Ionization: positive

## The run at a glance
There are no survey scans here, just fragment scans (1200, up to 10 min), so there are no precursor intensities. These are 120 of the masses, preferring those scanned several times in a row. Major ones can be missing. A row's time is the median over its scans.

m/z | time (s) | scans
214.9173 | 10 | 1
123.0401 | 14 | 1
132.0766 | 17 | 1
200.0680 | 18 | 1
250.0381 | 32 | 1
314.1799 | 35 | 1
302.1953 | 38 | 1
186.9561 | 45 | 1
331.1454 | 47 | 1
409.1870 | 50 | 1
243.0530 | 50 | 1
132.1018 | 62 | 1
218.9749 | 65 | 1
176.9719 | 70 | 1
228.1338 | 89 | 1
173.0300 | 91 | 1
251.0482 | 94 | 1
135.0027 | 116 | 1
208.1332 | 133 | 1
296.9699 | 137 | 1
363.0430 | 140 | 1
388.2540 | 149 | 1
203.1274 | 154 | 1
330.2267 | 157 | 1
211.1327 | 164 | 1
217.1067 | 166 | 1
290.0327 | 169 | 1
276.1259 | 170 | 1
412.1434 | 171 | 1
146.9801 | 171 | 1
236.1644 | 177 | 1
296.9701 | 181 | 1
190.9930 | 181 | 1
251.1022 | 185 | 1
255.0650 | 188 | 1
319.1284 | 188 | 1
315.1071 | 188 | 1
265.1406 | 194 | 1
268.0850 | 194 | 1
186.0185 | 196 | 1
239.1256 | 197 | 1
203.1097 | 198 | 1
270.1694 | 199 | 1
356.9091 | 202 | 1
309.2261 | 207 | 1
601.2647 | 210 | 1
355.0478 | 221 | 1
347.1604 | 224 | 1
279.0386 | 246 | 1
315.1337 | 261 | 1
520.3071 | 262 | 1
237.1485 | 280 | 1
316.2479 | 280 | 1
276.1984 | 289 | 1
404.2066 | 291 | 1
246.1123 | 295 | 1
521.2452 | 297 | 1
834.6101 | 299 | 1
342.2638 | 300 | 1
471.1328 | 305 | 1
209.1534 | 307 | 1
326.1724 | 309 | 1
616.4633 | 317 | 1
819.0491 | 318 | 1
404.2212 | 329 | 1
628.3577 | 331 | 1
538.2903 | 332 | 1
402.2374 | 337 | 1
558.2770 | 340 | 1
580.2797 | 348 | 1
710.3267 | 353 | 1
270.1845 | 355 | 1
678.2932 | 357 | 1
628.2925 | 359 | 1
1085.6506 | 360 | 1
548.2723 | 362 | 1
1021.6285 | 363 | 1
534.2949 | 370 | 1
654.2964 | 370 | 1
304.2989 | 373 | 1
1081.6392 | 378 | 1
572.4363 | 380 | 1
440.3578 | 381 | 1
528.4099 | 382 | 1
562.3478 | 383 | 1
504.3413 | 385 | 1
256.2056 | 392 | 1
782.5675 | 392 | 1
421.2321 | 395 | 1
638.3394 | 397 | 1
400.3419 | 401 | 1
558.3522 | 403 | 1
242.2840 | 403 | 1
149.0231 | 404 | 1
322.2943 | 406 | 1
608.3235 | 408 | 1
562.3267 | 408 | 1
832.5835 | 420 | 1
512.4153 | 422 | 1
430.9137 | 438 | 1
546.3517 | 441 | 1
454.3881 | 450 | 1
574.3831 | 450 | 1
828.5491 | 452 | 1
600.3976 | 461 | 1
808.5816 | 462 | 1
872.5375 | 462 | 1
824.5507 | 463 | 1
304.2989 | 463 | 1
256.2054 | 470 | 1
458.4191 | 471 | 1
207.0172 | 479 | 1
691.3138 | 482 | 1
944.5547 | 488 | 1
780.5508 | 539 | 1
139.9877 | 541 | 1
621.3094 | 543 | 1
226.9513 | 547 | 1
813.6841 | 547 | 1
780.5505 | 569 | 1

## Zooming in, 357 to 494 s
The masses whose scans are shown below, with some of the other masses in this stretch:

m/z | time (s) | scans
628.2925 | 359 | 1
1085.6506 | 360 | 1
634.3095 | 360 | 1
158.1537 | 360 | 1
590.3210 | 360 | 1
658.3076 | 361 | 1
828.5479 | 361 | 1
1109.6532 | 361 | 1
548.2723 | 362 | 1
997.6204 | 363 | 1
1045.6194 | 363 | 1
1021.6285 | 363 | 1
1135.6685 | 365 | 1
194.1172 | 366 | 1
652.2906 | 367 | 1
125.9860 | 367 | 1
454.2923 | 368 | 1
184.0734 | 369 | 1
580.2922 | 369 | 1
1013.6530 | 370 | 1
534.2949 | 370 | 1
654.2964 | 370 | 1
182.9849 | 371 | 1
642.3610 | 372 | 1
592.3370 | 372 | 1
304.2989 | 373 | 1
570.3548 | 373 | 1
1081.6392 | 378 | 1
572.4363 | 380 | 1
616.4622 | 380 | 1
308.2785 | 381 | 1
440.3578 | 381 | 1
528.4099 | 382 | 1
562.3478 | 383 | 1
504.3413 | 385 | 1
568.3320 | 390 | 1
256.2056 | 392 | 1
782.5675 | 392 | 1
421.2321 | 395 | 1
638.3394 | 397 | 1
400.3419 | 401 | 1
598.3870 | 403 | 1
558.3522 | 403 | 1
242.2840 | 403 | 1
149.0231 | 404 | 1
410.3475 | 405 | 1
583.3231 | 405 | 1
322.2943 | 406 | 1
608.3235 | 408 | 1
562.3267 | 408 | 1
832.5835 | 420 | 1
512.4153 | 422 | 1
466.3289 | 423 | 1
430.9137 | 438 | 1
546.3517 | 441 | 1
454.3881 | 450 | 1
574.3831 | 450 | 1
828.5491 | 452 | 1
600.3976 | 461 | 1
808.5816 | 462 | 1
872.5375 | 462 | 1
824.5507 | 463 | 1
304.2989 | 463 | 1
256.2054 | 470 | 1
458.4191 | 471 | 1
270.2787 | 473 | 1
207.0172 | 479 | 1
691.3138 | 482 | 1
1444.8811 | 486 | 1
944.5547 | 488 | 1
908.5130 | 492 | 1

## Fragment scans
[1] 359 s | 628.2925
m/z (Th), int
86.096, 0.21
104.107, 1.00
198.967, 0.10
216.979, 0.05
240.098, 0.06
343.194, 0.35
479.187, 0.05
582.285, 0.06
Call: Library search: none. Formula: undetermined. Fragments with one fitting formula: 104.107 C5H14NO+, 86.096 C5H12N+.

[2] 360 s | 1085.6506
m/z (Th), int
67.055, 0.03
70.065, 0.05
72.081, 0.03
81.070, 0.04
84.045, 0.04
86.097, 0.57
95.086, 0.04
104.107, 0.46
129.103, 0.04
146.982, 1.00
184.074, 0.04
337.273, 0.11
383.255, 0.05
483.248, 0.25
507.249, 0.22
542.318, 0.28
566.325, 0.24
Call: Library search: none. Formula: undetermined. Fragments with one fitting formula: 104.107 C5H14NO+, 86.097 C5H12N+.

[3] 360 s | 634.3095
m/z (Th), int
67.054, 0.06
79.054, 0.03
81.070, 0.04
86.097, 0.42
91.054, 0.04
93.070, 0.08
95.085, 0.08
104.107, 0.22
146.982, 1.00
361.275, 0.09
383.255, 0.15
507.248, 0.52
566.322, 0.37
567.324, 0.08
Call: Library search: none. Formula: undetermined. Fragments with one fitting formula: 104.107 C5H14NO+, 95.085 C7H11+, 93.070 C7H9+, 86.097 C5H12N+, 67.054 C5H7+.

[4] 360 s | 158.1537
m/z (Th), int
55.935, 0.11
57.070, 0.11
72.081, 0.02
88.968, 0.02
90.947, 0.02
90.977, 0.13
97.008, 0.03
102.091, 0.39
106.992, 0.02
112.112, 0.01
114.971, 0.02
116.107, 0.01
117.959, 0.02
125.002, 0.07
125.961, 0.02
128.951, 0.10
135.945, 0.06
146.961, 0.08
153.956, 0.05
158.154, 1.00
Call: Likely formula C9H19NO ([M+H]+, ion C9H20NO+).

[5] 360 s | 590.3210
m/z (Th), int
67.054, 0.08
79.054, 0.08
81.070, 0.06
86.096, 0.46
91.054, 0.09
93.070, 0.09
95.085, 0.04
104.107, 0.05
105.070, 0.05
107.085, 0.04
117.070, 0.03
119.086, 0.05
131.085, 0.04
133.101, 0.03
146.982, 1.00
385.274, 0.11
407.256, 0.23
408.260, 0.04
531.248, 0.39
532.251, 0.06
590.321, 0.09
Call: A weak lead: LPC 22:6, C30H50NO7P, [M+Na]+.
Peaks:
  67.054: C5H7+
  79.054: C6H7+
  81.070: C6H9+
  86.096: C5H12N+
  91.054: C7H7+
  93.070: C7H9+
  95.085: C7H11+
  104.107: C5H14NO+
  105.070: C8H9+
  107.085: C8H11+
  119.086: C9H11+
  131.085: C10H11+
  146.982: C2H5NaO4P+
  385.274: C25H37O3+
  531.248: C27H41NaO7P+ (C3H9N lost)
  590.321: precursor

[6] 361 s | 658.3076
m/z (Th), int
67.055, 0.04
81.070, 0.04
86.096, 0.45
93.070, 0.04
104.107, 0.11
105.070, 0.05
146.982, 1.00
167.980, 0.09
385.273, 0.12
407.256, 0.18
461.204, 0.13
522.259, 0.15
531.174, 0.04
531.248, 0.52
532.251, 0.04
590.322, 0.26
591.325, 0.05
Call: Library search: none. Formula: undetermined. Fragments with one fitting formula: 104.107 C5H14NO+, 86.096 C5H12N+.

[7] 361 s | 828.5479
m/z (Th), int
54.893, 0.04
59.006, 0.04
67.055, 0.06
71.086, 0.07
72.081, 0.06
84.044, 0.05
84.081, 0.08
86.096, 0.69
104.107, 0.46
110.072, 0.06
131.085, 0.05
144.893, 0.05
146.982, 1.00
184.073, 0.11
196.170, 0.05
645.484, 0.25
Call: Likely the lipid PC 38:6 (C46H80NO8P, [M+Na]+). A better scan would help confirm this.
Peaks:
  67.055: C5H7+
  71.086: C5H11+
  72.081: C4H10N+
  84.044: C4H6NO+
  84.081: C5H10N+
  86.096: C5H12N+
  104.107: C5H14NO+
  131.085: C10H11+
  146.982: C2H5NaO4P+
  196.170: C12H22NO+

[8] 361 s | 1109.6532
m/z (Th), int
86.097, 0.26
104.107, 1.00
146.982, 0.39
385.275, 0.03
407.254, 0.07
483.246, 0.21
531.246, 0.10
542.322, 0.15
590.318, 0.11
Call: Ion formula probably C56H100N2NaO14P2+.
Peaks:
  86.097: C5H12N+
  104.107: C5H14NO+
  146.982: C2H5NaO4P+

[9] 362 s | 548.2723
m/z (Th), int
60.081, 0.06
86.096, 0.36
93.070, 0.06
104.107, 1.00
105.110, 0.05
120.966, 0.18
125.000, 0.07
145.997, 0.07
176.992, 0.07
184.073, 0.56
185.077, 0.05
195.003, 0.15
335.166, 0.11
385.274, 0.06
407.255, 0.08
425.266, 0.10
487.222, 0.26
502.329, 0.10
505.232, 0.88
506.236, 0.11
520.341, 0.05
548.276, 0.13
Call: Ion formula probably C27H44NNaO7P+.
Peaks:
  60.081: C3H10N+
  86.096: C5H12N+
  93.070: C7H9+
  104.107: C5H14NO+
  145.997: C2H6NNaO3P+
  176.992: C3H7NaO5P+
  195.003: C3H9NaO6P+
  385.274: C25H37O3+
  407.255: C25H36NaO3+
  487.222: C25H37NaO6P+ (C2H7NO lost)
  505.232: C25H39NaO7P+ (C2H5N lost)
  548.276: precursor

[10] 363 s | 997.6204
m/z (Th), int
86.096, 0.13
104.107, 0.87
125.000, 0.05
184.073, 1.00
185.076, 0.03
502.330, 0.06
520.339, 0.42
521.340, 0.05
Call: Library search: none. Formula: undetermined. Fragments with one fitting formula: 104.107 C5H14NO+, 86.096 C5H12N+.

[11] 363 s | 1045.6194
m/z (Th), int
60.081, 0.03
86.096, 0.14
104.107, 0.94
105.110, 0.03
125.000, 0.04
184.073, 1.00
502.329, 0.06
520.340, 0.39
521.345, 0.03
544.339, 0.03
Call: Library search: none. Formula: undetermined. Fragments with one fitting formula: 104.107 C5H14NO+, 86.096 C5H12N+.

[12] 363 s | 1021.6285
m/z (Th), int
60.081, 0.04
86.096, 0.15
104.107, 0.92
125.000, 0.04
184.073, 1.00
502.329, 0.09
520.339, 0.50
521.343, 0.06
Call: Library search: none. Formula: undetermined. Fragments with one fitting formula: 104.107 C5H14NO+, 86.096 C5H12N+.

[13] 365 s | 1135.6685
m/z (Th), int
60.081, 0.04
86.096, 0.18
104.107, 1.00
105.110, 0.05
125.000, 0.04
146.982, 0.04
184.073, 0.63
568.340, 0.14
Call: Likely the lipid LPC 22:6 (C30H50NO7P, [2M+H]+). This ion alone may not settle the call.
Peaks:
  60.081: C3H10N+
  86.096: C5H12N+
  104.107: C5H14NO+
  184.073: C5H15NO4P+

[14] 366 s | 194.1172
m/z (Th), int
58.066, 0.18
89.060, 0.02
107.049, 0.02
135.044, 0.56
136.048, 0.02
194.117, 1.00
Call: Tentatively (4-carboxyphenyl)methyl-trimethylazanium, C[N+](C)(C)Cc1ccc(C(=O)O)cc1 (C11H16NO2, [M]+).
Candidates for C11H16NO2 [M]+, with the chance of each:
  (4-carboxyphenyl)methyl-trimethylazanium, C[N+](C)(C)Cc1ccc(C(=O)O)cc1 0.58
  (3-carboxyphenyl)methyl-trimethylazanium, C[N+](C)(C)Cc1cccc(C(=O)O)c1 0.06
  none of these 0.36
Peaks:
  58.066: C3H8N+
  107.049: C7H7O+ (C4H9NO lost)
  135.044: C8H7O2+ (C3H9N lost)
  194.117: precursor

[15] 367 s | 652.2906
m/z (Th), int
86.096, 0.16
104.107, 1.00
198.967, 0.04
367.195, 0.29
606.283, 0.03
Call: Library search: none. Formula: undetermined. Fragments with one fitting formula: 104.107 C5H14NO+, 86.096 C5H12N+.

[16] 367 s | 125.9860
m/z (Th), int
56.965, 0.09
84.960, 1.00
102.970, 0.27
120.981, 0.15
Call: Probably not a sample metabolite as such: calcium adduct ion, CaC3H4NO2+.

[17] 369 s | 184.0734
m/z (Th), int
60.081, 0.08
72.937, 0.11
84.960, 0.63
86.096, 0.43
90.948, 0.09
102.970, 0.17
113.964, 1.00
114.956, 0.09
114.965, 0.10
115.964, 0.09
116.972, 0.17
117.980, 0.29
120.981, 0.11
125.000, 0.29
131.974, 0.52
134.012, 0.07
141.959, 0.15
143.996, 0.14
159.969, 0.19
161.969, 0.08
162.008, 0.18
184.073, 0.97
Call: The ion is C5H15NO4P+. Much of the strong signal is not assigned to this ion.

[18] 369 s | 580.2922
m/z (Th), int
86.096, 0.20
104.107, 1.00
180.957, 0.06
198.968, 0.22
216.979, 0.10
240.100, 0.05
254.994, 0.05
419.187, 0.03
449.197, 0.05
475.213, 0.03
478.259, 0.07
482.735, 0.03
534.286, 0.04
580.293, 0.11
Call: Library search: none. Formula: undetermined. Fragments with one fitting formula: 104.107 C5H14NO+, 86.096 C5H12N+.

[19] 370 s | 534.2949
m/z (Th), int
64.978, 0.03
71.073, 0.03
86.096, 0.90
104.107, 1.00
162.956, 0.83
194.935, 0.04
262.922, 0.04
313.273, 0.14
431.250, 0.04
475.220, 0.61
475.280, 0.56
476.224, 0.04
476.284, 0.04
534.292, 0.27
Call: A weak lead: LPC 16:0, C24H50NO7P, [M+K]+.
Peaks:
  86.096: C5H12N+
  104.107: C5H14NO+
  162.956: C2H5KO4P+
  313.273: C19H37O3+
  475.220: C21H41KO7P+ (C3H9N lost)
  534.292: precursor

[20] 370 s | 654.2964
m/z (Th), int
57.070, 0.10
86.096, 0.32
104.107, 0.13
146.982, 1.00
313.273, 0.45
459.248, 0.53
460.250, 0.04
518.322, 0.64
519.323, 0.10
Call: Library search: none. Formula: undetermined. Fragments with one fitting formula: 104.107 C5H14NO+, 86.096 C5H12N+, 57.070 C4H9+.

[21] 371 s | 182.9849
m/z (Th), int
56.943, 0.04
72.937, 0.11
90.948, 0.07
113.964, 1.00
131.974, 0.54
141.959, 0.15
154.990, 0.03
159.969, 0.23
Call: Reads as inorganic or metal-containing ion.

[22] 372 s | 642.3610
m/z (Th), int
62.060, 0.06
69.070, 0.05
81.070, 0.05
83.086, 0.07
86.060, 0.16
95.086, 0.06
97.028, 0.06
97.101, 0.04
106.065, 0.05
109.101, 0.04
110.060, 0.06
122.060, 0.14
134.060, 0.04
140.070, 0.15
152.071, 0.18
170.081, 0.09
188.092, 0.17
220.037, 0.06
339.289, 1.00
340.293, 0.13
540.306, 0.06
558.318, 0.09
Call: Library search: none. Formula: undetermined. Fragments with one fitting formula: 170.081 C8H12NO3+, 152.071 C8H10NO2+, 140.070 C7H10NO2+, 122.060 C7H8NO+, 110.060 C6H8NO+, 97.028 C5H5O2+, 95.086 C7H11+, 86.060 C4H8NO+, 83.086 C6H11+, 69.070 C5H9+, 62.060 C2H8NO+.

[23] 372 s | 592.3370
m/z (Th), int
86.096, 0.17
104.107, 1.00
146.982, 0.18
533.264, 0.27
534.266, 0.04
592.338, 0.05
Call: A weak lead: LPC 22:5, C30H52NO7P, [M+Na]+.
Peaks:
  86.096: C5H12N+
  104.107: C5H14NO+
  146.982: C2H5NaO4P+
  533.264: C27H43NaO7P+ (C3H9N lost)
  592.338: precursor

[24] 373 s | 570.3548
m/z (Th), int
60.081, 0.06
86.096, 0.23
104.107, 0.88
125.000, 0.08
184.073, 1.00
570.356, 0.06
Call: Comes out with scan 23, and the two masses fit one molecule, C30H52NO7P, as [M+Na]+ there and [M+H]+ here. Lipid: LPC 22:5 (C30H52NO7P, [M+H]+).
Peaks:
  60.081: C3H10N+
  86.096: C5H12N+
  104.107: C5H14NO+
  125.000: C2H6O4P+
  184.073: C5H15NO4P+
  570.356: precursor

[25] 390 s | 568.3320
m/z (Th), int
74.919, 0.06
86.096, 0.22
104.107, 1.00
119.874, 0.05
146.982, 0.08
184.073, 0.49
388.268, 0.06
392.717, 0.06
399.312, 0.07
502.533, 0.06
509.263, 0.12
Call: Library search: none. Formula: undetermined. Fragments with one fitting formula: 104.107 C5H14NO+, 86.096 C5H12N+.

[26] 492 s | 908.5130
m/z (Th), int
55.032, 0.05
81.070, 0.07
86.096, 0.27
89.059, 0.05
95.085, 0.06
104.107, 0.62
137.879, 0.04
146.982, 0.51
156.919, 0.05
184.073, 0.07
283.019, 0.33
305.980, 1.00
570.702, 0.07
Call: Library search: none. Formula: undetermined. Fragments with one fitting formula: 104.107 C5H14NO+, 95.085 C7H11+, 86.096 C5H12N+, 81.070 C6H9+.

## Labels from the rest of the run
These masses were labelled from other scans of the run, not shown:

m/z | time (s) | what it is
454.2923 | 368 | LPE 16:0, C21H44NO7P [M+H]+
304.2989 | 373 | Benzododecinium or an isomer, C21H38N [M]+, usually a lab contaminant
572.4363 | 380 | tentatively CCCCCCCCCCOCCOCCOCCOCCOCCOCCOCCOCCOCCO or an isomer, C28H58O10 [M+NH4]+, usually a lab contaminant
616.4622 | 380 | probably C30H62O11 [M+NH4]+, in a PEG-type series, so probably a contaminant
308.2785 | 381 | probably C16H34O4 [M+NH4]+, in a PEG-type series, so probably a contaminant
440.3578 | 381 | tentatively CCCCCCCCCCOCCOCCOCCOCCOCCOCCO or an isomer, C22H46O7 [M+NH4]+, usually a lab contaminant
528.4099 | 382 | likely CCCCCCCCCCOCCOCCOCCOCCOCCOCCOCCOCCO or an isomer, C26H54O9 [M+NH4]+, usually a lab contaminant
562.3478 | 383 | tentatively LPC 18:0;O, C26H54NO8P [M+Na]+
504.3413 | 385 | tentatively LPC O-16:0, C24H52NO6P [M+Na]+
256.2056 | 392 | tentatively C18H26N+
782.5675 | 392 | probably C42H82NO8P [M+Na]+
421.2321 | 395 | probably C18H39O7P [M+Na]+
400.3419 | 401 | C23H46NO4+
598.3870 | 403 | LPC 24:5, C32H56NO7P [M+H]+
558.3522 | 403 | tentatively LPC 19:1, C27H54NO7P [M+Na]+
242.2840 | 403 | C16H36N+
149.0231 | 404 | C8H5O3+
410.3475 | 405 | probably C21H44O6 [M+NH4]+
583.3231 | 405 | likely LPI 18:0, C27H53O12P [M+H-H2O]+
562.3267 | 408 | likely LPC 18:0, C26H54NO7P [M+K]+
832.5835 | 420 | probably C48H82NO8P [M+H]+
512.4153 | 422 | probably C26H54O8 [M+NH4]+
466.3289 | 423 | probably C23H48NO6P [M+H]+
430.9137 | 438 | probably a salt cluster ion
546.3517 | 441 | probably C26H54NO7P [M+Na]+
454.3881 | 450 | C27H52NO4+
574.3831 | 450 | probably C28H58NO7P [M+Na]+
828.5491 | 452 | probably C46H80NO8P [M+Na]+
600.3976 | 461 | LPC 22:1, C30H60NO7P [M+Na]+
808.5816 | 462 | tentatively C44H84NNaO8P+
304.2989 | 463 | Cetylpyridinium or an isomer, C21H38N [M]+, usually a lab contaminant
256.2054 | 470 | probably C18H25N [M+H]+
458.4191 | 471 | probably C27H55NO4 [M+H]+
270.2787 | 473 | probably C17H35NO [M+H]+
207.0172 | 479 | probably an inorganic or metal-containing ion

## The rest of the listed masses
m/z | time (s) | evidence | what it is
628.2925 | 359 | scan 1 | unknown
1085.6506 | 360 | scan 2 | unknown
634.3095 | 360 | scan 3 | unknown
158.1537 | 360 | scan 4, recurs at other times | probably C9H19NO [M+H]+ (perhaps background, or a peak's tail)
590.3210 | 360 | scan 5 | tentatively LPC 22:6, C30H50NO7P [M+Na]+
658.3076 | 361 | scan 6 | unknown
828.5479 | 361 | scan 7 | likely PC 38:6, C46H80NO8P [M+Na]+
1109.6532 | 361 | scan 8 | tentatively C56H100N2NaO14P2+
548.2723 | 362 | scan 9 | tentatively C27H44NNaO7P+
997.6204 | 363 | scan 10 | unknown
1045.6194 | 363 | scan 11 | unknown
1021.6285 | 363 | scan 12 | unknown
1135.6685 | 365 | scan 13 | likely LPC 22:6, C30H50NO7P [2M+H]+
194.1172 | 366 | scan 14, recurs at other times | tentatively (4-carboxyphenyl)methyl-trimethylazanium, C11H16NO2 [M]+, usually a lab contaminant (perhaps background, or a peak's tail)
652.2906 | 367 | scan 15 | unknown
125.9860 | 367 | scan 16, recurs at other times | probably a calcium adduct ion (perhaps background, or a peak's tail)
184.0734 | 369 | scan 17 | probably C5H15NO4P+ (the spectrum may be mixed)
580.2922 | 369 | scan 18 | unknown
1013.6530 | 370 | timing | probably [2M+Na]+ of the molecule that gives 534.2949 (tentatively LPC 16:0)
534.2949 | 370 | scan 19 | tentatively LPC 16:0, C24H50NO7P [M+K]+
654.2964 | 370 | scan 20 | unknown
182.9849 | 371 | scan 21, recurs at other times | probably an inorganic or metal-containing ion (perhaps background, or a peak's tail)
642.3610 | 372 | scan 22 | unknown
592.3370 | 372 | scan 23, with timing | probably [M+Na]+ of the molecule that gives 570.3548 (LPC 22:5)
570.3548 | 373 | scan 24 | LPC 22:5, C30H52NO7P [M+H]+
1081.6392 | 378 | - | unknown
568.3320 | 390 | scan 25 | unknown
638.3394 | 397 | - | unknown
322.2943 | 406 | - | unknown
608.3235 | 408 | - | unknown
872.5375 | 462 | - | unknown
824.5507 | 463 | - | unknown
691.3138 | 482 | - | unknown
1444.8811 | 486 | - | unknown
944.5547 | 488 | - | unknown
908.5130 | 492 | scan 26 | unknown

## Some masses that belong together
- At 370 s, 2 masses probably come from one molecule, tentatively LPC 16:0 (C24H50NO7P): 534.2949 [M+K]+ and 1013.6530 [2M+Na]+.
- At 373 s, 2 masses probably come from one molecule, LPC 22:5 (C30H52NO7P): 570.3548 [M+H]+ and 592.3370 [M+Na]+.